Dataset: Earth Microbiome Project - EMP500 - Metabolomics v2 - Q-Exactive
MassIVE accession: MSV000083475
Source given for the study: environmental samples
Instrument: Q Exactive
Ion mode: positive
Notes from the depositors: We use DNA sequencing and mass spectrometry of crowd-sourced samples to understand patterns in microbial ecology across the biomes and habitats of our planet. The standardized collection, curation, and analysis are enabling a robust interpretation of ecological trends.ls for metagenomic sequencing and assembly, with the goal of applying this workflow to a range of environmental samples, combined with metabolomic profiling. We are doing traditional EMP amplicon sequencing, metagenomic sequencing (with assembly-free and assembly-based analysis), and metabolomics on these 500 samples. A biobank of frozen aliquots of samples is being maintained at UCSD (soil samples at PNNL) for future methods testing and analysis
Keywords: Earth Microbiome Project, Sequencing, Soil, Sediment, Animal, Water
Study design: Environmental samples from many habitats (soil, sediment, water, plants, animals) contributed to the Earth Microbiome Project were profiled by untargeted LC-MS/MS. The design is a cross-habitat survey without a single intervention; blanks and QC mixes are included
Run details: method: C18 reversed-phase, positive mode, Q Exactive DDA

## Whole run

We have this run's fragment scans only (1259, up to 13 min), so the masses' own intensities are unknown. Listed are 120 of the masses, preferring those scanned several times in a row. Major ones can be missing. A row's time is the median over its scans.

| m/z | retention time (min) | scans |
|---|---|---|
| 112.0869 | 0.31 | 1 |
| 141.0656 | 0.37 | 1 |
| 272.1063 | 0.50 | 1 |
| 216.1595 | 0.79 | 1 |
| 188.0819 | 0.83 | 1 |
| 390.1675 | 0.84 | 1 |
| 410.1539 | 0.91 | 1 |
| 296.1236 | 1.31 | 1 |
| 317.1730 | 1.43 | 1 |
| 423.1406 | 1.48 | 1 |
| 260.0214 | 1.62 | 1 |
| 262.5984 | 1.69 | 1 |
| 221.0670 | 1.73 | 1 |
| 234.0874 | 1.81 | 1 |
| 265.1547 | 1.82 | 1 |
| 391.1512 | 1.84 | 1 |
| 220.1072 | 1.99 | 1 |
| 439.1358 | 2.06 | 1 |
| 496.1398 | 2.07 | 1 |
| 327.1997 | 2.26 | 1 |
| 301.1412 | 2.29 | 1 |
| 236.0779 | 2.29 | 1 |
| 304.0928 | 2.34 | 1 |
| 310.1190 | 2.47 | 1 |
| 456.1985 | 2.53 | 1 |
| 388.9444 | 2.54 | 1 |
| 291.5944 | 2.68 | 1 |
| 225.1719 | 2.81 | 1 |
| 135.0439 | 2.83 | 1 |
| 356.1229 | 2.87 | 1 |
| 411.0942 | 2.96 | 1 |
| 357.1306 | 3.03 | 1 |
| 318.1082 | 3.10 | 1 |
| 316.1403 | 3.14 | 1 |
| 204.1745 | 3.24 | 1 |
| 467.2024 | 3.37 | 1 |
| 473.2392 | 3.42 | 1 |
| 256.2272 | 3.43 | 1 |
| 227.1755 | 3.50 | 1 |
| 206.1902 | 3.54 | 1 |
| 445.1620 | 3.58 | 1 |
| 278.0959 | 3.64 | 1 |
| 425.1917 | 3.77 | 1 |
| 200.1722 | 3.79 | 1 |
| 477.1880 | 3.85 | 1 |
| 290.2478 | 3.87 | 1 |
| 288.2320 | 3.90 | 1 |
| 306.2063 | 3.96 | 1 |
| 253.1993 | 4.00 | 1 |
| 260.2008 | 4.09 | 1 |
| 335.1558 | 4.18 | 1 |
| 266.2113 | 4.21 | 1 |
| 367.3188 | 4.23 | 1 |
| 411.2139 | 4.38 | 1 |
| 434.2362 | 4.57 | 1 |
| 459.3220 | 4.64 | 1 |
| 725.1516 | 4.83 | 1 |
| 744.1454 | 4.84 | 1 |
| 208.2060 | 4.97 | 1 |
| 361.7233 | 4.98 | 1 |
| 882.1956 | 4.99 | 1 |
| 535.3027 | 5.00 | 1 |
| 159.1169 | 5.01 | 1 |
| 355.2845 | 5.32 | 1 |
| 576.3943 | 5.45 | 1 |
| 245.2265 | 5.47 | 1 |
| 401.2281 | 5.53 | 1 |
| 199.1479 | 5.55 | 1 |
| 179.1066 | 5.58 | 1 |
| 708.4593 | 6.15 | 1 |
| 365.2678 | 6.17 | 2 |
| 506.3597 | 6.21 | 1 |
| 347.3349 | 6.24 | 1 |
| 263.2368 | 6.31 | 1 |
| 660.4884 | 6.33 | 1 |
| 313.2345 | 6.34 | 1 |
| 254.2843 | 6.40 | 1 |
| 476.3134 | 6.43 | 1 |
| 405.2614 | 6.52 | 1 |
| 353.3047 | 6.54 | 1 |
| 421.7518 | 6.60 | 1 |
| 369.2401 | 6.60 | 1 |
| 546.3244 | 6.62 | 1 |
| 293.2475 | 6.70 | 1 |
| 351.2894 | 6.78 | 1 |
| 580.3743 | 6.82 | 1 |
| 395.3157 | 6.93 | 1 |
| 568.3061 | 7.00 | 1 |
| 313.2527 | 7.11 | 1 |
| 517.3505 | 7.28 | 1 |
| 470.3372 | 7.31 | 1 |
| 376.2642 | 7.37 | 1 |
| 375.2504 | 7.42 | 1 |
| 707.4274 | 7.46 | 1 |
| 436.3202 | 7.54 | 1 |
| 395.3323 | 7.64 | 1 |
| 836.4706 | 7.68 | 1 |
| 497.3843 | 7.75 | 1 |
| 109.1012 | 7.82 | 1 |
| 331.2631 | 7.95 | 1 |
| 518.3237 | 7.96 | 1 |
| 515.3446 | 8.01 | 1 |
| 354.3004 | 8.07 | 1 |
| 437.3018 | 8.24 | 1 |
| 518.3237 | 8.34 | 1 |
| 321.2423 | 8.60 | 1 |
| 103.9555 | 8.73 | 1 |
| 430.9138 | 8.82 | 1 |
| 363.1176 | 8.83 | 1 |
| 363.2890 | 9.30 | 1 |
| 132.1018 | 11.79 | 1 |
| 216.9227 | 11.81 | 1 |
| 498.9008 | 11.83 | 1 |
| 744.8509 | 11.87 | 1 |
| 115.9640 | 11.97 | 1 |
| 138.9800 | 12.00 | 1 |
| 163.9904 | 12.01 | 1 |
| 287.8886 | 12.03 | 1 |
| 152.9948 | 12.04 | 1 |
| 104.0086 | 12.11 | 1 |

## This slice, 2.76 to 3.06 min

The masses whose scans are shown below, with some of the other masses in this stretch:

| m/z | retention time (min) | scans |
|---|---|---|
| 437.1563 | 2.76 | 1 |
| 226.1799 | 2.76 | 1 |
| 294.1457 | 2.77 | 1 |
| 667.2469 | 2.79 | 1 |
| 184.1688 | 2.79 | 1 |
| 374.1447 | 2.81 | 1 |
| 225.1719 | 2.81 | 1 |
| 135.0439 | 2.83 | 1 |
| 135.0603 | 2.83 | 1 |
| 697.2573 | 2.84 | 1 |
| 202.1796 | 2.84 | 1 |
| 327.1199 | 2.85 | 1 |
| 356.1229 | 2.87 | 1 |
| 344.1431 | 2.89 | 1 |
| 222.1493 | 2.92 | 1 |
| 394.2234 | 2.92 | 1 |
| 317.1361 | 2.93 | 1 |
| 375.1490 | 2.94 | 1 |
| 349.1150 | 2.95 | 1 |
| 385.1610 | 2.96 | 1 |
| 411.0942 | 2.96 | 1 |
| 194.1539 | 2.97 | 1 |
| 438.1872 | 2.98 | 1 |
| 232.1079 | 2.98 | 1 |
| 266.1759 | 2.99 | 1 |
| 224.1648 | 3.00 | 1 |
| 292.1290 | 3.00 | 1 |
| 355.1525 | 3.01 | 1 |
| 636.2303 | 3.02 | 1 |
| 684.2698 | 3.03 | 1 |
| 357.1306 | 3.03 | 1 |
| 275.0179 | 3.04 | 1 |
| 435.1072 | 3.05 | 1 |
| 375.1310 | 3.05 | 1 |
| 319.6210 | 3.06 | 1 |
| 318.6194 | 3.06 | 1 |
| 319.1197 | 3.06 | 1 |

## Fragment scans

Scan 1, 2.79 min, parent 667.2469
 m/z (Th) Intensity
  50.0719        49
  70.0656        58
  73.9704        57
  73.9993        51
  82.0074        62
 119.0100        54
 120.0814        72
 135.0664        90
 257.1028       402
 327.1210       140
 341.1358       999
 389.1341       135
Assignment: Low-mass fragments fit 135.0664 C6H7N4+, 70.0656 C4H8N+. Formula: undetermined. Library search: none.

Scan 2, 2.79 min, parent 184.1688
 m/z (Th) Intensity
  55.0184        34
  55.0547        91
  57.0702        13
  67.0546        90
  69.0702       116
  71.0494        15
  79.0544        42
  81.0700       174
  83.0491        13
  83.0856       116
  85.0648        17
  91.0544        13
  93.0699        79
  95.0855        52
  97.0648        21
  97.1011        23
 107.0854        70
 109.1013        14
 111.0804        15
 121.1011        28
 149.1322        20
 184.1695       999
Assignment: Composition C11H22NO+; not identified further. Confidence 0.99.
Assigned peaks: 184.1695 = precursor | 149.1322 = C11H17+ (H2O + NH3 lost) | 121.1011 = C9H13+ | 111.0804 = C7H11O+ (C4H11N lost) | 109.1013 = C8H13+ (C3H9NO lost) | 107.0854 = C8H11+ | 97.1011 = C7H13+ (C4H9NO lost) | 97.0648 = C6H9O+ (C5H13N lost) | 95.0855 = C7H11+ (C4H11NO lost) | 93.0699 = C7H9+ | 91.0544 = C7H7+ | 85.0648 = C5H9O+ (C6H13N lost) | 83.0856 = C6H11+ | 83.0491 = C5H7O+ | 81.0700 = C6H9+ | 79.0544 = C6H7+ | 71.0494 = C4H7O+ | 69.0702 = C5H9+ | 67.0546 = C5H7+ | 57.0702 = C4H9+ | 55.0547 = C4H7+ | 55.0184 = C3H3O+

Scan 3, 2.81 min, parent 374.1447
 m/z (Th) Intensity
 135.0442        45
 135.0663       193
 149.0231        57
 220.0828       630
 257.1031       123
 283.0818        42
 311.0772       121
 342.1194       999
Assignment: Losses from the precursor: CH4O to 342.1194. Low-mass fragments fit 135.0663 C6H7N4+. Tentative formulas, best first: C13H26N3NaO6P+, score 0.09. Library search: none.

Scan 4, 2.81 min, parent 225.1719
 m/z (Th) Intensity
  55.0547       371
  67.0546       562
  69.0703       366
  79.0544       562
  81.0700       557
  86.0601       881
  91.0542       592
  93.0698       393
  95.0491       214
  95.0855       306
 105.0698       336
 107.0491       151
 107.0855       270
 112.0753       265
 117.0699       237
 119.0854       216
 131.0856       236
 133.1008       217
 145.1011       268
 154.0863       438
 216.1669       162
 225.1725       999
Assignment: Low-mass fragments fit 154.0863 C8H12NO2+, 112.0753 C6H10NO+, 86.0601 C4H8NO+. Formula: undetermined. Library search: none.

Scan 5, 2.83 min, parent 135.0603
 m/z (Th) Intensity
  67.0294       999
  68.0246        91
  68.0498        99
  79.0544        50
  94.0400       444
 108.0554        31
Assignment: Formula: undetermined. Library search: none.

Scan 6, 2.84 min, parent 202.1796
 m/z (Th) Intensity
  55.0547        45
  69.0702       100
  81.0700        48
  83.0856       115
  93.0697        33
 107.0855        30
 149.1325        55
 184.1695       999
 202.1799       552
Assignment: [M+H]+ of C11H23NO2; probably 11-aminoundecanoicacid, NCCCCCCCCCCC(=O)O or a near isomer. Confidence 0.71. Class: Fatty Acyls.
Assigned peaks: 202.1799 = precursor | 184.1695 = C11H22NO+ (H2O lost) | 149.1325 = C11H17+ (2 H2O + NH3 lost) | 83.0856 = C6H11+ | 81.0700 = C6H9+ | 69.0702 = C5H9+ | 55.0547 = C4H7+

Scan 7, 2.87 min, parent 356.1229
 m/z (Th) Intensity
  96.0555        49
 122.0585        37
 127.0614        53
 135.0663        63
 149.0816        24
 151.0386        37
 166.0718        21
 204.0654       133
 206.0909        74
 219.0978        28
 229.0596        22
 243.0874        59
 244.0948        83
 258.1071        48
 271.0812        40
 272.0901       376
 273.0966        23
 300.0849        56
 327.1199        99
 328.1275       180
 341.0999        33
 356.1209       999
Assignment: Losses from the precursor: CO to 328.1275. Low-mass fragments fit 166.0718 C6H8N5O+, 151.0386 C8H7O3+, 135.0663 C6H7N4+, 96.0555 C4H6N3+. Formula: undetermined. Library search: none.

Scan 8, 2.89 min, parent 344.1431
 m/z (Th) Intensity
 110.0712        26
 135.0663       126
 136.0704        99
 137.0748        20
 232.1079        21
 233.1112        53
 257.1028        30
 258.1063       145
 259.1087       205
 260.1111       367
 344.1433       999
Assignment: Low-mass fragments fit 135.0663 C6H7N4+, 110.0712 C5H8N3+. Formula: undetermined. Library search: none.

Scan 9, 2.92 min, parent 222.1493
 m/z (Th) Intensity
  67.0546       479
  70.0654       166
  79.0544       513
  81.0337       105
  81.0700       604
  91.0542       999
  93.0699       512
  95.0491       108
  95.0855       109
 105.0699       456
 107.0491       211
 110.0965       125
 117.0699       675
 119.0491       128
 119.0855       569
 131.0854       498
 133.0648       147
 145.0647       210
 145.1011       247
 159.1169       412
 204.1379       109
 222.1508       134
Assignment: Best ion formula, uncertain: C13H20NO2+. Confidence 0.76.
Assigned peaks: 222.1508 = precursor | 204.1379 = C13H18NO+ (H2O lost) | 159.1169 = C12H15+ (CH5NO2 lost) | 145.1011 = C11H13+ (C2H7NO2 lost) | 145.0647 = C10H9O+ | 133.0648 = C9H9O+ (C4H11NO lost) | 131.0854 = C10H11+ (C3H9NO2 lost) | 119.0855 = C9H11+ | 119.0491 = C8H7O+ | 117.0699 = C9H9+ | 110.0965 = C7H12N+ | 107.0491 = C7H7O+ | 105.0699 = C8H9+ | 95.0855 = C7H11+ | 95.0491 = C6H7O+ | 93.0699 = C7H9+ | 91.0542 = C7H7+ | 81.0700 = C6H9+ | 81.0337 = C5H5O+ | 79.0544 = C6H7+ | 70.0654 = C4H8N+ | 67.0546 = C5H7+

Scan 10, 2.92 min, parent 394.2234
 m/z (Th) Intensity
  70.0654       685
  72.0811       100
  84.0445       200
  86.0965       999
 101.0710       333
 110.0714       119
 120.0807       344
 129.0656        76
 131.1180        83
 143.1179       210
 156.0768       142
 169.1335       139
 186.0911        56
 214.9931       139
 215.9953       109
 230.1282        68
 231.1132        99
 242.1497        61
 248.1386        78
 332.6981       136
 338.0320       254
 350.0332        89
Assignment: Low-mass fragments fit 169.1335 C9H17N2O+, 156.0768 C6H10N3O2+, 143.1179 C7H15N2O+, 131.1180 C6H15N2O+, 129.0656 C5H9N2O2+, 120.0807 C8H10N+, 110.0714 C5H8N3+, 101.0710 C4H9N2O+, 86.0965 C5H12N+, 84.0445 C4H6NO+, 72.0811 C4H10N+, 70.0654 C4H8N+. Tentative formulas, best first: C22H28N5O2+, score 0.14. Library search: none.

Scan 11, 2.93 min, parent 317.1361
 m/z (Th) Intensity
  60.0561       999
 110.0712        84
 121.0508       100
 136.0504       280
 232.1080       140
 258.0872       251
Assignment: Best ion formula, uncertain: C16H22NaO5+. This ion alone may not settle the call. Confidence 0.59.

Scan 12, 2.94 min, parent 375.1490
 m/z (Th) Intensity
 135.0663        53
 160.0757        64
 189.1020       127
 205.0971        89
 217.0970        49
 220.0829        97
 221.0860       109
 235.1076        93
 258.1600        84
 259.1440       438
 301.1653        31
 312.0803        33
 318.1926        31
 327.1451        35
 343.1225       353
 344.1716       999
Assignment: Losses from the precursor: CH4O to 343.1225. Low-mass fragments fit 135.0663 C6H7N4+. Formula: undetermined. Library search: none.

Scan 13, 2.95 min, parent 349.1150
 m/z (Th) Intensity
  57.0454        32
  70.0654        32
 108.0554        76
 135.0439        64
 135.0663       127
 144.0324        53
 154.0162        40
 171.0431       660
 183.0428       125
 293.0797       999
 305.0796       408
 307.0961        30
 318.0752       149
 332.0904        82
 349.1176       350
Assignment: Low-mass fragments fit 135.0663 C6H7N4+, 108.0554 C5H6N3+. Formula: undetermined. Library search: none.

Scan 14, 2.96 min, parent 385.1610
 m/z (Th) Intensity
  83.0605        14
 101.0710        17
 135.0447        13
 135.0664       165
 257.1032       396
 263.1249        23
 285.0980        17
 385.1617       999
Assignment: Best ion formula, uncertain: C18H21N6O4+. Confidence 0.60.
Assigned peaks: 385.1617 = precursor | 285.0980 = C14H13N4O3+ | 263.1249 = C11H15N6O2+ | 257.1032 = C13H13N4O2+ | 135.0664 = C6H7N4+ | 101.0710 = C4H9N2O+

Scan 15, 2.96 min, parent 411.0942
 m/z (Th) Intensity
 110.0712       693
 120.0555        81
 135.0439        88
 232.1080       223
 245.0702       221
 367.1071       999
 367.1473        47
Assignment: Low-mass fragments fit 120.0555 C6H6N3+, 110.0712 C5H8N3+. Formula: undetermined. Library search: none.

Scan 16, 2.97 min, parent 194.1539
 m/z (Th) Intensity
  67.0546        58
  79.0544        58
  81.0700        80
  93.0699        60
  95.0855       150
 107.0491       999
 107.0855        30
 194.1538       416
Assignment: Composition C12H20NO+; not identified further. Confidence 0.98.
Assigned peaks: 194.1538 = precursor | 107.0491 = C7H7O+ (C5H13N lost) | 95.0855 = C7H11+ (C5H9NO lost) | 93.0699 = C7H9+ | 81.0700 = C6H9+ | 79.0544 = C6H7+ | 67.0546 = C5H7+

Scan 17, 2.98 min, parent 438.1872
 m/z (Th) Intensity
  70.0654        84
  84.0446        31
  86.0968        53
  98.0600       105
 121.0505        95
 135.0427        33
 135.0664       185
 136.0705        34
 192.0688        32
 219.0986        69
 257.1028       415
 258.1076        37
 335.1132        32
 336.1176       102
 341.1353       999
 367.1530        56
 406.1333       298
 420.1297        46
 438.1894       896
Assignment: Low-mass fragments fit 135.0664 C6H7N4+, 121.0505 C5H5N4+, 98.0600 C5H8NO+, 86.0968 C5H12N+, 70.0654 C4H8N+. Formula: undetermined. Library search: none.

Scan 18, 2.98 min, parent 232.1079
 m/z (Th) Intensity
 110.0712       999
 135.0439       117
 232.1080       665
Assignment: Ion C12H14N3O2+, likely [M+H]+ of C12H13N3O2; structure open. Confidence 0.98. Class: Benzodioxoles.
Assigned peaks: 232.1080 = precursor | 135.0439 = C8H7O2+ (C4H7N3 lost) | 110.0712 = C5H8N3+
Ranked candidates for C12H13N3O2 [M+H]+: Preclathridine A, Cn1cc(Cc2ccc3c(c2)OCO3)nc1N: 0.22 | 4-(1,3-benzodioxol-5-ylmethyl)-5-methyl-1H-imidazol-2-amine, Cc1[nH]c(N)nc1Cc1ccc2c(c1)OCO2: 0.22 | not listed: 0.56

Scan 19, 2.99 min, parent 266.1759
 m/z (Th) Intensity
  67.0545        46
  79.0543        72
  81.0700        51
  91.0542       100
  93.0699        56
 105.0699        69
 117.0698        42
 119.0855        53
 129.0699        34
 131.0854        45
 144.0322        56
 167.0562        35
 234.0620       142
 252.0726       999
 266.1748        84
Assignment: Low-mass fragments fit 119.0855 C9H11+, 105.0699 C8H9+, 93.0699 C7H9+, 91.0542 C7H7+, 81.0700 C6H9+, 79.0543 C6H7+. Formula: undetermined. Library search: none.

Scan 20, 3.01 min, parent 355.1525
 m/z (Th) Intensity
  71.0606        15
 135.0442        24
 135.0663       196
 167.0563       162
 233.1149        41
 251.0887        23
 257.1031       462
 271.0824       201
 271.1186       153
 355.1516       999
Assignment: Low-mass fragments fit 167.0563 C6H7N4O2+, 135.0663 C6H7N4+. Formula: undetermined. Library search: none.

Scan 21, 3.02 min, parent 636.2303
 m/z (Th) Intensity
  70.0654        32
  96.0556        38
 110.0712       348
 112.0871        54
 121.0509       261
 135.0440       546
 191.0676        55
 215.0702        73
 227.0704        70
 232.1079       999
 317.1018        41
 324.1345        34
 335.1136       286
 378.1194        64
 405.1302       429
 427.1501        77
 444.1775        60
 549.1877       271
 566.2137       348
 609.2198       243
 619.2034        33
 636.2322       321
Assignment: Losses from the precursor: HCN to 609.2198. Low-mass fragments fit 121.0509 C5H5N4+, 112.0871 C5H10N3+, 110.0712 C5H8N3+. Tentative formulas, best first: C31H34N5O10+, score 0.31. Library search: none.

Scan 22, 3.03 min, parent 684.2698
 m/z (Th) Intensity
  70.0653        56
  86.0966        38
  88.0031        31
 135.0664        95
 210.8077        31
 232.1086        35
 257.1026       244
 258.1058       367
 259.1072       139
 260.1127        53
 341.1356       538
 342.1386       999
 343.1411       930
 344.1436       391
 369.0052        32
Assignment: Low-mass fragments fit 135.0664 C6H7N4+, 70.0653 C4H8N+. Formula: undetermined. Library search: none.

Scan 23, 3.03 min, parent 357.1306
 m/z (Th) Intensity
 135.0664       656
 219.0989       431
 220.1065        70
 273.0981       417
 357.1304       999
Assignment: Tentative formulas, best first: C16H17N6O4+, score 0.69. Top candidate: [M+H]+ of C16H16N6O4. Assuming C16H17N6O4+: fragment formulas: 273.0981 C13H13N4O3+, 219.0989 C9H11N6O+, 135.0664 C6H7N4+. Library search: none.

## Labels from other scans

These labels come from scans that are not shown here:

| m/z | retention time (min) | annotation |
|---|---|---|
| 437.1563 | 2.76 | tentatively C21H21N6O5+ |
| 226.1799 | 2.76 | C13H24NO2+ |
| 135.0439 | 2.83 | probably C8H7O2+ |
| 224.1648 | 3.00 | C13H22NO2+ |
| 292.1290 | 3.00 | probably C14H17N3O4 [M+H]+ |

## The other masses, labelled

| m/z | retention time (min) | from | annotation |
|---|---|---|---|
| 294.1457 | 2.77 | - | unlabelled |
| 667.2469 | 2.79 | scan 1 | unlabelled |
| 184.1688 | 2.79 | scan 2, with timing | probably [M+H-H2O]+ of the molecule that gives 202.1796 (likely 11-aminoundecanoicacid or an isomer), usually a lab contaminant |
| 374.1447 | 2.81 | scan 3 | unlabelled |
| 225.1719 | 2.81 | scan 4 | unlabelled |
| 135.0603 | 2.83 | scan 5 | unlabelled |
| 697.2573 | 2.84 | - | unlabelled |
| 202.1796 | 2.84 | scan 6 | likely 11-aminoundecanoicacid or an isomer, C11H23NO2 [M+H]+, usually a lab contaminant |
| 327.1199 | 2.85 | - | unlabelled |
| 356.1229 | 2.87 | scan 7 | unlabelled |
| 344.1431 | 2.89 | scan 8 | unlabelled |
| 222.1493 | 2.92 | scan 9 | tentatively C13H20NO2+ |
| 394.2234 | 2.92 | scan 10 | unlabelled |
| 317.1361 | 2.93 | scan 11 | tentatively C16H22NaO5+ |
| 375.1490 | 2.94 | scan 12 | unlabelled |
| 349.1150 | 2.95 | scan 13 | unlabelled |
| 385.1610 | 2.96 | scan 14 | tentatively C18H21N6O4+ |
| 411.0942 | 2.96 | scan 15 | unlabelled |
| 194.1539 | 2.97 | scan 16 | C12H20NO+ |
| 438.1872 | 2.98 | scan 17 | unlabelled |
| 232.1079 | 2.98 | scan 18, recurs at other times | probably C12H13N3O2 [M+H]+ (perhaps background, or a peak's tail) |
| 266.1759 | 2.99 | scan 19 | unlabelled |
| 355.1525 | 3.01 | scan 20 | unlabelled |
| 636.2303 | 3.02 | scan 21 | unlabelled |
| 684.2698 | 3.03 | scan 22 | unlabelled |
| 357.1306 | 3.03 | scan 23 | unlabelled |
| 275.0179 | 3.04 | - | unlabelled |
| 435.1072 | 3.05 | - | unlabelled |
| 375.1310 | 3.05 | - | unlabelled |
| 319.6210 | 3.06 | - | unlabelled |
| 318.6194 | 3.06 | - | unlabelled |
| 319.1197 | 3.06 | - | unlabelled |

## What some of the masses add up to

- At 2.84 min, 2 masses probably come from one molecule, likely 11-aminoundecanoicacid or an isomer (C11H23NO2), usually a lab contaminant: 202.1796 [M+H]+ and 184.1688 [M+H-H2O]+.